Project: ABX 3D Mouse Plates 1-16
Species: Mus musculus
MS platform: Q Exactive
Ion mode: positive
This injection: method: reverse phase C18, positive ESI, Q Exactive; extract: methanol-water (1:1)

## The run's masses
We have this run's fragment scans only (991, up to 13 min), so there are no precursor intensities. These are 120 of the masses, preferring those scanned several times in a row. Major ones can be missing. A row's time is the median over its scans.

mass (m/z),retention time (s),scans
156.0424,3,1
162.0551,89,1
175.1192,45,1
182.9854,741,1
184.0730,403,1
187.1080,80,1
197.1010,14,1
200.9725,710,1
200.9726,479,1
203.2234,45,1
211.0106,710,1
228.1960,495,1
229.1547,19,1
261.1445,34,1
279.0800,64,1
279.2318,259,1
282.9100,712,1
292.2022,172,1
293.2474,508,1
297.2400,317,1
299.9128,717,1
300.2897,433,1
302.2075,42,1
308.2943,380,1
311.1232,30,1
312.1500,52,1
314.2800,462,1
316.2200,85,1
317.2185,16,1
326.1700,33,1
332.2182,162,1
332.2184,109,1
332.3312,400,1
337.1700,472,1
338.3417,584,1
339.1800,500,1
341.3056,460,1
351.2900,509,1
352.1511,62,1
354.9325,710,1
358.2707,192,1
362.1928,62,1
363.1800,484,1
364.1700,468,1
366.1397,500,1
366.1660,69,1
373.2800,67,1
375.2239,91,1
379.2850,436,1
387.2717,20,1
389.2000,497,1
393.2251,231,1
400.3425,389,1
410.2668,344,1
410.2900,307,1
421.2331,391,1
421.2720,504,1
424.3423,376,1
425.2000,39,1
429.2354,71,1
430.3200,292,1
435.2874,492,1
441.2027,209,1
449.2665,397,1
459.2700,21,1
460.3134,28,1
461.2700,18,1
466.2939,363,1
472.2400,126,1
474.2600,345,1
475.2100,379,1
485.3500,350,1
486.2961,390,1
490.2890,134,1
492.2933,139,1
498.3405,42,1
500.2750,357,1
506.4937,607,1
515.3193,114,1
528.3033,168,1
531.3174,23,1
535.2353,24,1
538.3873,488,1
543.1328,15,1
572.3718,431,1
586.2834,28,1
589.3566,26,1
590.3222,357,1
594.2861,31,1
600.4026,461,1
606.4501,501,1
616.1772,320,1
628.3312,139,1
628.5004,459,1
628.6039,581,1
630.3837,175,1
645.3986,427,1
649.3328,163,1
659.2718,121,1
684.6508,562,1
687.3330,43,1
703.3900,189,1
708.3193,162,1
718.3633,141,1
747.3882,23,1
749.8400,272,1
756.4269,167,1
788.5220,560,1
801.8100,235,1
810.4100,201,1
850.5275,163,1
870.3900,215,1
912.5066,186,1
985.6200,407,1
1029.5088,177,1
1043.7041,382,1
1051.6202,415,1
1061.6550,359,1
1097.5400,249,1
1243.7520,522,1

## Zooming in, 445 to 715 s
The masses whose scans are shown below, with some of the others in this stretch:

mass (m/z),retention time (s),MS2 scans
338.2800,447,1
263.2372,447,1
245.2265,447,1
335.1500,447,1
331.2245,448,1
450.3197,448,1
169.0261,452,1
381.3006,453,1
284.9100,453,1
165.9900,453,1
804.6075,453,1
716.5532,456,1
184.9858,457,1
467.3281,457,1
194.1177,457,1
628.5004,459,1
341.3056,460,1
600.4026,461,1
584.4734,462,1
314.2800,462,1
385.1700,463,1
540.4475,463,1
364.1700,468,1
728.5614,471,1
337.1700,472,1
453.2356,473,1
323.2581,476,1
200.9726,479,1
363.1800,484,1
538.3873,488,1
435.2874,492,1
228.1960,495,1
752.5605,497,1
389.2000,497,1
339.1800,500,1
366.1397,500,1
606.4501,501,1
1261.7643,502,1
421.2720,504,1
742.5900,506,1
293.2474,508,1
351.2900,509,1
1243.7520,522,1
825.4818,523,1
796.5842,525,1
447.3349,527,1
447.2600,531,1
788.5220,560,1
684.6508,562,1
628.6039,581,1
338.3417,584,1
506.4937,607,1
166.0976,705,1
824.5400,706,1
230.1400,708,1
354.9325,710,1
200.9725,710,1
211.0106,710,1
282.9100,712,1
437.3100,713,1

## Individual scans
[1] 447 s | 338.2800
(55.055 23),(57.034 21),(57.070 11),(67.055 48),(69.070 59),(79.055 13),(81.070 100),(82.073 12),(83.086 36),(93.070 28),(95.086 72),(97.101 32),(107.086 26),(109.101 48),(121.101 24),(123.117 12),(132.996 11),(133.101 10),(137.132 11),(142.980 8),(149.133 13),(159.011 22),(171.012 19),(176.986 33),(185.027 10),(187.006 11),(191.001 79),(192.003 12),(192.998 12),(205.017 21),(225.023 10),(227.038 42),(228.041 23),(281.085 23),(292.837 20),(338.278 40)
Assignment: Small ions: 149.133 C11H17+, 137.132 C10H17+, 133.101 C10H13+, 123.117 C9H15+, 121.101 C9H13+, 109.101 C8H13+, 107.086 C8H11+, 97.101 C7H13+, 95.086 C7H11+, 93.070 C7H9+, 83.086 C6H11+, 81.070 C6H9+, 79.055 C6H7+, 69.070 C5H9+, 67.055 C5H7+, 57.070 C4H9+, 57.034 C3H5O+, 55.055 C4H7+.

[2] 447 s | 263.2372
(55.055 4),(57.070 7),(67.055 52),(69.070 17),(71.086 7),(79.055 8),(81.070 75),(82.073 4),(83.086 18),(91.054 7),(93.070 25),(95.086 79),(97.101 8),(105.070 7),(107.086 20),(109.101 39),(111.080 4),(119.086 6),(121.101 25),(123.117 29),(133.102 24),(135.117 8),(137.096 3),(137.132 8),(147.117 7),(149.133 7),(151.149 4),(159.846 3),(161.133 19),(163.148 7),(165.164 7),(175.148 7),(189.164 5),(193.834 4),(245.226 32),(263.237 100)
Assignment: The ion is C18H31O+.
Peak assignments: m/z 263.237 C18H31O+ precursor; m/z 245.226 C18H29+ loss of H2O; m/z 189.164 C14H21+ loss of C4H10O; m/z 175.148 C13H19+ loss of C5H12O; m/z 165.164 C12H21+ loss of C6H10O; m/z 163.148 C12H19+; m/z 161.133 C12H17+; m/z 151.149 C11H19+; m/z 149.133 C11H17+; m/z 147.117 C11H15+; m/z 137.132 C10H17+; m/z 137.096 C9H13O+; m/z 135.117 C10H15+; m/z 133.102 C10H13+; m/z 123.117 C9H15+; m/z 121.101 C9H13+; m/z 119.086 C9H11+; m/z 111.080 C7H11O+; m/z 109.101 C8H13+; m/z 107.086 C8H11+; m/z 105.070 C8H9+; m/z 97.101 C7H13+; m/z 95.086 C7H11+; m/z 93.070 C7H9+; m/z 91.054 C7H7+; m/z 83.086 C6H11+; m/z 81.070 C6H9+; m/z 79.055 C6H7+; m/z 71.086 C5H11+; m/z 69.070 C5H9+; m/z 67.055 C5H7+; m/z 57.070 C4H9+; m/z 55.055 C4H7+

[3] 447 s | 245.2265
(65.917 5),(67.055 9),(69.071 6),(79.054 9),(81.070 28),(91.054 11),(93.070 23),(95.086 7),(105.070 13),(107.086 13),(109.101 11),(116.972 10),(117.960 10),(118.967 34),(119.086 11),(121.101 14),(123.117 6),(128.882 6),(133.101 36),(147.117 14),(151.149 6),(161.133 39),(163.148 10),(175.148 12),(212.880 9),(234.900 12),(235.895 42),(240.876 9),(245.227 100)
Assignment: The ion is C18H29+.
Peak assignments: m/z 245.227 C18H29+ precursor; m/z 175.148 C13H19+ loss of C5H10; m/z 163.148 C12H19+ loss of C6H10; m/z 161.133 C12H17+ loss of C6H12; m/z 151.149 C11H19+ loss of C7H10; m/z 147.117 C11H15+ loss of C7H14; m/z 133.101 C10H13+; m/z 123.117 C9H15+; m/z 121.101 C9H13+; m/z 119.086 C9H11+; m/z 109.101 C8H13+; m/z 107.086 C8H11+; m/z 105.070 C8H9+; m/z 95.086 C7H11+; m/z 93.070 C7H9+; m/z 91.054 C7H7+; m/z 81.070 C6H9+; m/z 79.054 C6H7+; m/z 69.071 C5H9+; m/z 67.055 C5H7+
Candidates for C18H30O [M+H-H2O]+, with the chance of each: octadeca-7,9,12,15-tetraen-6-ol, CCC=CCC=CCC=CC=CC(O)CCCCC (0.14); octadeca-4,6,9,12-tetraen-3-ol, CCCCCC=CCC=CCC=CC=CC(O)CC (0.09); none of these (0.77)

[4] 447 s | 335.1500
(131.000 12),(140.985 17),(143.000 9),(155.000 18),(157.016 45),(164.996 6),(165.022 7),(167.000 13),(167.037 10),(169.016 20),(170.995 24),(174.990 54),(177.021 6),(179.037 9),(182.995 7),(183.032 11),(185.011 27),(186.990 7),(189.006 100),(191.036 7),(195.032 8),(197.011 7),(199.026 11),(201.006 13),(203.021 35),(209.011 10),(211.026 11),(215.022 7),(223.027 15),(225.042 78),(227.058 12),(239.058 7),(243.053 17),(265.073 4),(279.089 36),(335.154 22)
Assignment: Likely nickel adduct ion: NiC16H27N3O+.

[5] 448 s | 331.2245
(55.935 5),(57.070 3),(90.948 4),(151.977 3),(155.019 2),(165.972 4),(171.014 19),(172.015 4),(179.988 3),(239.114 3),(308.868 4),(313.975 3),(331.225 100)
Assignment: The ion is C19H32NaO3+. This ion alone may not settle the call.

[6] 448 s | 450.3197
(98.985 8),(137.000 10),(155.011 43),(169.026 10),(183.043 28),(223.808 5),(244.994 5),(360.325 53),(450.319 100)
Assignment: Ion formula probably C24H45NNaO5+. A better scan would help confirm this.

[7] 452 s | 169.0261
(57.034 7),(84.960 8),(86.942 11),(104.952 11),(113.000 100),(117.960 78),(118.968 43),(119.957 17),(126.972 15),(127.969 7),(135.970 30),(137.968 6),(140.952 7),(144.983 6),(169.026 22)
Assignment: The ion is C4H10O5P+. A better scan would help confirm this. Much of the strong signal is not assigned to this ion.

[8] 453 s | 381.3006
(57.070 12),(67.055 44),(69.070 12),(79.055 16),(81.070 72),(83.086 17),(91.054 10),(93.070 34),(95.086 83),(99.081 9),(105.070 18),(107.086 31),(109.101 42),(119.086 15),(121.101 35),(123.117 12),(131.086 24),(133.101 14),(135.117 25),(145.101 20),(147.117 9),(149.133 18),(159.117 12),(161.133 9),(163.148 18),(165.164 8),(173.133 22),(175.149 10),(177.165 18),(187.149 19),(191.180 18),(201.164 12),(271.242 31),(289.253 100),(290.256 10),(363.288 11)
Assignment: Ion C23H41O4+, likely [M+H]+ of C23H40O4; structure open.
Peak assignments: m/z 363.288 C23H39O3+ loss of H2O; m/z 289.253 C20H33O+ loss of C3H8O3; m/z 271.242 C20H31+; m/z 201.164 C15H21+; m/z 191.180 C14H23+; m/z 187.149 C14H19+; m/z 177.165 C13H21+; m/z 175.149 C13H19+; m/z 173.133 C13H17+; m/z 165.164 C12H21+; m/z 163.148 C12H19+; m/z 161.133 C12H17+; m/z 159.117 C12H15+; m/z 149.133 C11H17+; m/z 147.117 C11H15+; m/z 145.101 C11H13+; m/z 135.117 C10H15+; m/z 133.101 C10H13+; m/z 131.086 C10H11+; m/z 123.117 C9H15+; m/z 121.101 C9H13+; m/z 119.086 C9H11+; m/z 109.101 C8H13+; m/z 107.086 C8H11+; m/z 105.070 C8H9+; m/z 99.081 C6H11O+; m/z 95.086 C7H11+; m/z 93.070 C7H9+; m/z 91.054 C7H7+; m/z 83.086 C6H11+; m/z 81.070 C6H9+; m/z 79.055 C6H7+; m/z 69.070 C5H9+; m/z 67.055 C5H7+; m/z 57.070 C4H9+

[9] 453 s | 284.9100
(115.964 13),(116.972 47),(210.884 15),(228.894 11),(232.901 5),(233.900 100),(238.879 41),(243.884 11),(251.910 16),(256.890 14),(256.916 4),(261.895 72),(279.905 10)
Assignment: Likely inorganic or metal-containing ion.

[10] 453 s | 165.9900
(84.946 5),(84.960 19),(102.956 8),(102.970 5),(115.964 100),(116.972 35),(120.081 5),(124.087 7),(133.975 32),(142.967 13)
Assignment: Likely inorganic or metal-containing ion.

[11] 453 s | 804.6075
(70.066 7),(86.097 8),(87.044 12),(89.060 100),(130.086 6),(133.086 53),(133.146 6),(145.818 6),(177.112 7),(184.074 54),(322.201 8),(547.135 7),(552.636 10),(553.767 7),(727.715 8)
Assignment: Small ions: 133.086 C6H13O3+, 130.086 C6H12NO2+, 89.060 C4H9O2+, 87.044 C4H7O2+, 86.097 C5H12N+, 70.066 C4H8N+.

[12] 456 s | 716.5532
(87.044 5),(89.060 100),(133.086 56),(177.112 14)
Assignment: Ion C36H78NO12+, likely [M+NH4]+ of C36H74O12; structure open. Likely class: Organooxygen compounds.
Peak assignments: m/z 177.112 C8H17O4+; m/z 133.086 C6H13O3+; m/z 89.060 C4H9O2+; m/z 87.044 C4H7O2+
Candidates for C36H74O12 [M+NH4]+, with the chance of each: CCCCCCCCCCCCCCOCCOCCOCCOCCOCCOCCOCCOCCOCCOCCOCCO (0.46); none of these (0.54)

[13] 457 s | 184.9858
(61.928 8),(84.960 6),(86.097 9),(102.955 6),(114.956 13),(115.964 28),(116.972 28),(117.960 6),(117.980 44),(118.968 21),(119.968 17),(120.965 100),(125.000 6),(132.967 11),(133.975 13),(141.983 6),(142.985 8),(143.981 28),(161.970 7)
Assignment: Likely inorganic or metal-containing ion. A better scan would help confirm this.

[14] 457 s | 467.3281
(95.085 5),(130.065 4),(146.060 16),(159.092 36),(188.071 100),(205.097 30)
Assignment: A weak lead: FA 18:2 amide of tryptophan, C29H42N2O3, [M+H]+.
Peak assignments: m/z 205.097 C11H13N2O2+; m/z 188.071 C11H10NO2+; m/z 159.092 C10H11N2+; m/z 146.060 C9H8NO+; m/z 130.065 C9H8N+; m/z 95.085 C7H11+

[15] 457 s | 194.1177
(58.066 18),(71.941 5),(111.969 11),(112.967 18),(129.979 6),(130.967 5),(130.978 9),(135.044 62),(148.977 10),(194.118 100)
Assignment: Ion C11H16NO2+, likely [M]+ of C11H16NO2; structure open.
Peak assignments: m/z 194.118 C11H16NO2+ precursor; m/z 135.044 C8H7O2+ loss of C3H9N; m/z 58.066 C3H8N+
Candidates for C11H16NO2 [M]+, with the chance of each: (4-carboxyphenyl)methyl-trimethylazanium, C[N+](C)(C)Cc1ccc(C(=O)O)cc1 (0.51); none of these (0.49)

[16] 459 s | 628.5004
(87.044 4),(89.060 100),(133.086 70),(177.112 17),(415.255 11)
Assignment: Tentatively CCCCCCCCCCCCCCOCCOCCOCCOCCOCCOCCOCCOCCOCCO or a related isomer (C32H66O10, [M+NH4]+).
Peak assignments: m/z 415.255 C18H39O10+; m/z 177.112 C8H17O4+; m/z 133.086 C6H13O3+; m/z 89.060 C4H9O2+; m/z 87.044 C4H7O2+

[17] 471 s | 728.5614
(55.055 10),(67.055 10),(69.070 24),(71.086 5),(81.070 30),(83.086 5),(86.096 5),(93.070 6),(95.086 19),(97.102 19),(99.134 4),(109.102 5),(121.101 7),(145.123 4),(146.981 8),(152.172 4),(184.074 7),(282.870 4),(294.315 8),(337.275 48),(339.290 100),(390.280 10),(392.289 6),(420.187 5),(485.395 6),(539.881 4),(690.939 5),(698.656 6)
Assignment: The ion is C41H79NO7P+. Likely class: Glycerophospholipids.
Peak assignments: m/z 390.280 C27H36NO+; m/z 339.290 C21H39O3+; m/z 337.275 C21H37O3+; m/z 294.315 C20H40N+; m/z 184.074 C5H15NO4P+; m/z 145.123 C8H17O2+; m/z 121.101 C9H13+; m/z 109.102 C8H13+; m/z 97.102 C7H13+; m/z 95.086 C7H11+; m/z 93.070 C7H9+; m/z 86.096 C5H12N+; m/z 83.086 C6H11+; m/z 81.070 C6H9+; m/z 71.086 C5H11+; m/z 69.070 C5H9+; m/z 67.055 C5H7+; m/z 55.055 C4H7+

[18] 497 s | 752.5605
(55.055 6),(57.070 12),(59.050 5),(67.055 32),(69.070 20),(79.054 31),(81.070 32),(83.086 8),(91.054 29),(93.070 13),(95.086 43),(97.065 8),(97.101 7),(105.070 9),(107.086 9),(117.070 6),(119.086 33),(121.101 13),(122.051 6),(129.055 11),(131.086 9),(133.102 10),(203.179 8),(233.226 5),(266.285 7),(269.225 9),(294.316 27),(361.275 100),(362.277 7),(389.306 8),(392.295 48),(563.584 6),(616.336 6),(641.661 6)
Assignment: [M+H]+ of C43H78NO7P. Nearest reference: PE O-38:5; the fit is partial.
Peak assignments: m/z 389.306 C25H41O3+; m/z 361.275 C23H37O3+; m/z 294.316 C20H40N+; m/z 203.179 C15H23+; m/z 133.102 C10H13+; m/z 131.086 C10H11+; m/z 129.055 C6H9O3+; m/z 121.101 C9H13+; m/z 119.086 C9H11+; m/z 117.070 C9H9+; m/z 107.086 C8H11+; m/z 105.070 C8H9+; m/z 97.101 C7H13+; m/z 97.065 C6H9O+; m/z 95.086 C7H11+; m/z 93.070 C7H9+; m/z 91.054 C7H7+

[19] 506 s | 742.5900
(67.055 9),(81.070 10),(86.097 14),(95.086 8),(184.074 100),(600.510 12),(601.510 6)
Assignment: Small ions: 95.086 C7H11+, 86.097 C5H12N+, 81.070 C6H9+, 67.055 C5H7+. Ranked ion formulas (unconfirmed): C46H81NO4P+, score 0.22.

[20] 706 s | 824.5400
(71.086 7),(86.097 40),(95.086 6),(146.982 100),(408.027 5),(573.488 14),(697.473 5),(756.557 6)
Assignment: Small ions: 95.086 C7H11+, 86.097 C5H12N+, 71.086 C5H11+.

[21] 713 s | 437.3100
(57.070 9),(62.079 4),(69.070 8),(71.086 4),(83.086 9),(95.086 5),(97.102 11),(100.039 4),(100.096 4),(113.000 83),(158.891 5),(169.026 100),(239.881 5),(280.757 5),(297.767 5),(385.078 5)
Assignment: Small ions: 97.102 C7H13+, 95.086 C7H11+, 83.086 C6H11+, 69.070 C5H9+, 57.070 C4H9+.

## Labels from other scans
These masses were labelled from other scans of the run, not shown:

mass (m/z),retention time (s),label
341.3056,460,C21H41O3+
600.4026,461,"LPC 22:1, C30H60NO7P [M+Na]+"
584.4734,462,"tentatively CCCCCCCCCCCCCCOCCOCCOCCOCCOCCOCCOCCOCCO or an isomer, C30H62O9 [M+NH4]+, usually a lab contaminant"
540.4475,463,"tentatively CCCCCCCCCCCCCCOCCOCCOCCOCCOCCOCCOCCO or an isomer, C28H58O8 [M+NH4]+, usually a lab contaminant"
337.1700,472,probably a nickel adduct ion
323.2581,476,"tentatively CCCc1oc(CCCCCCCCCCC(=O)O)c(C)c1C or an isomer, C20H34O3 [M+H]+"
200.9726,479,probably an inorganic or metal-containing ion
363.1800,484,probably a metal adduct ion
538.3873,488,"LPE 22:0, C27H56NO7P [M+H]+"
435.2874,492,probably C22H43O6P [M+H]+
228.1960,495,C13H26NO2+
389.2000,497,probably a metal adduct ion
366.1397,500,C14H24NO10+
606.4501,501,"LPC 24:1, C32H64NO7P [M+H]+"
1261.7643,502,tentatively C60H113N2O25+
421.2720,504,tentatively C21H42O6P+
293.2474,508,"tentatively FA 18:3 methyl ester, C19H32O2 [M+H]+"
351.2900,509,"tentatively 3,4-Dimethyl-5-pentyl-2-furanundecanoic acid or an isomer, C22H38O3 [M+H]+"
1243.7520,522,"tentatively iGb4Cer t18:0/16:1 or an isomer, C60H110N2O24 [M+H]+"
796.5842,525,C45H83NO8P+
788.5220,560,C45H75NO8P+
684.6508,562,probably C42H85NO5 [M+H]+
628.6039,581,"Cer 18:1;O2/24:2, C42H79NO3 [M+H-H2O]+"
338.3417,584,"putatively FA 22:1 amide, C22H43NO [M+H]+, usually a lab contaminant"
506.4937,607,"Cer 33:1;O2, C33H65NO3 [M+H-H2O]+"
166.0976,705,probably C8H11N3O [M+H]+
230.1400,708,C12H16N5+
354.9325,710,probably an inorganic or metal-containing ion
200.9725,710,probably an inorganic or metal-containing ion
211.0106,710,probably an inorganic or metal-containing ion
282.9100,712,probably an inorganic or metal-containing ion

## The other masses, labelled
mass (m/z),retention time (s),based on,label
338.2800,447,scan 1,unknown
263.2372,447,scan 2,C18H31O+
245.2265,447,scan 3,C18H29+
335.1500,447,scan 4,probably a nickel adduct ion
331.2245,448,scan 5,probably C19H32NaO3+
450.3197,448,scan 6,tentatively C24H45NNaO5+
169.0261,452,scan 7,probably C4H10O5P+ (the spectrum may be mixed)
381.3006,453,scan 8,probably C23H40O4 [M+H]+
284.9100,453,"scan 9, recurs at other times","probably an inorganic or metal-containing ion (perhaps background, or a peak's tail)"
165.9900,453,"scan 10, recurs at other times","probably an inorganic or metal-containing ion (perhaps background, or a peak's tail)"
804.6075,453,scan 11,unknown
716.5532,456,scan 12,"probably C36H74O12 [M+NH4]+, in a PEG-type series, so probably a contaminant"
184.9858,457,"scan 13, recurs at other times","probably an inorganic or metal-containing ion (perhaps background, or a peak's tail)"
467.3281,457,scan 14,"tentatively FA 18:2 amide of tryptophan, C29H42N2O3 [M+H]+"
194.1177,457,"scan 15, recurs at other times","probably C11H16NO2 [M]+ (perhaps background, or a peak's tail)"
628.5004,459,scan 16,"tentatively CCCCCCCCCCCCCCOCCOCCOCCOCCOCCOCCOCCOCCOCCO or an isomer, C32H66O10 [M+NH4]+, usually a lab contaminant"
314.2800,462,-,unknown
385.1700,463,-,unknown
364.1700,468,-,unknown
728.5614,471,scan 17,C41H79NO7P+
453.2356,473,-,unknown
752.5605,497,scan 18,"tentatively PE O-38:5 or an isomer, C43H78NO7P [M+H]+"
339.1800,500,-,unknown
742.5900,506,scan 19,unknown
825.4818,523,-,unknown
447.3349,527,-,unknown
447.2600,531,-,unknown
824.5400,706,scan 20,unknown
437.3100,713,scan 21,unknown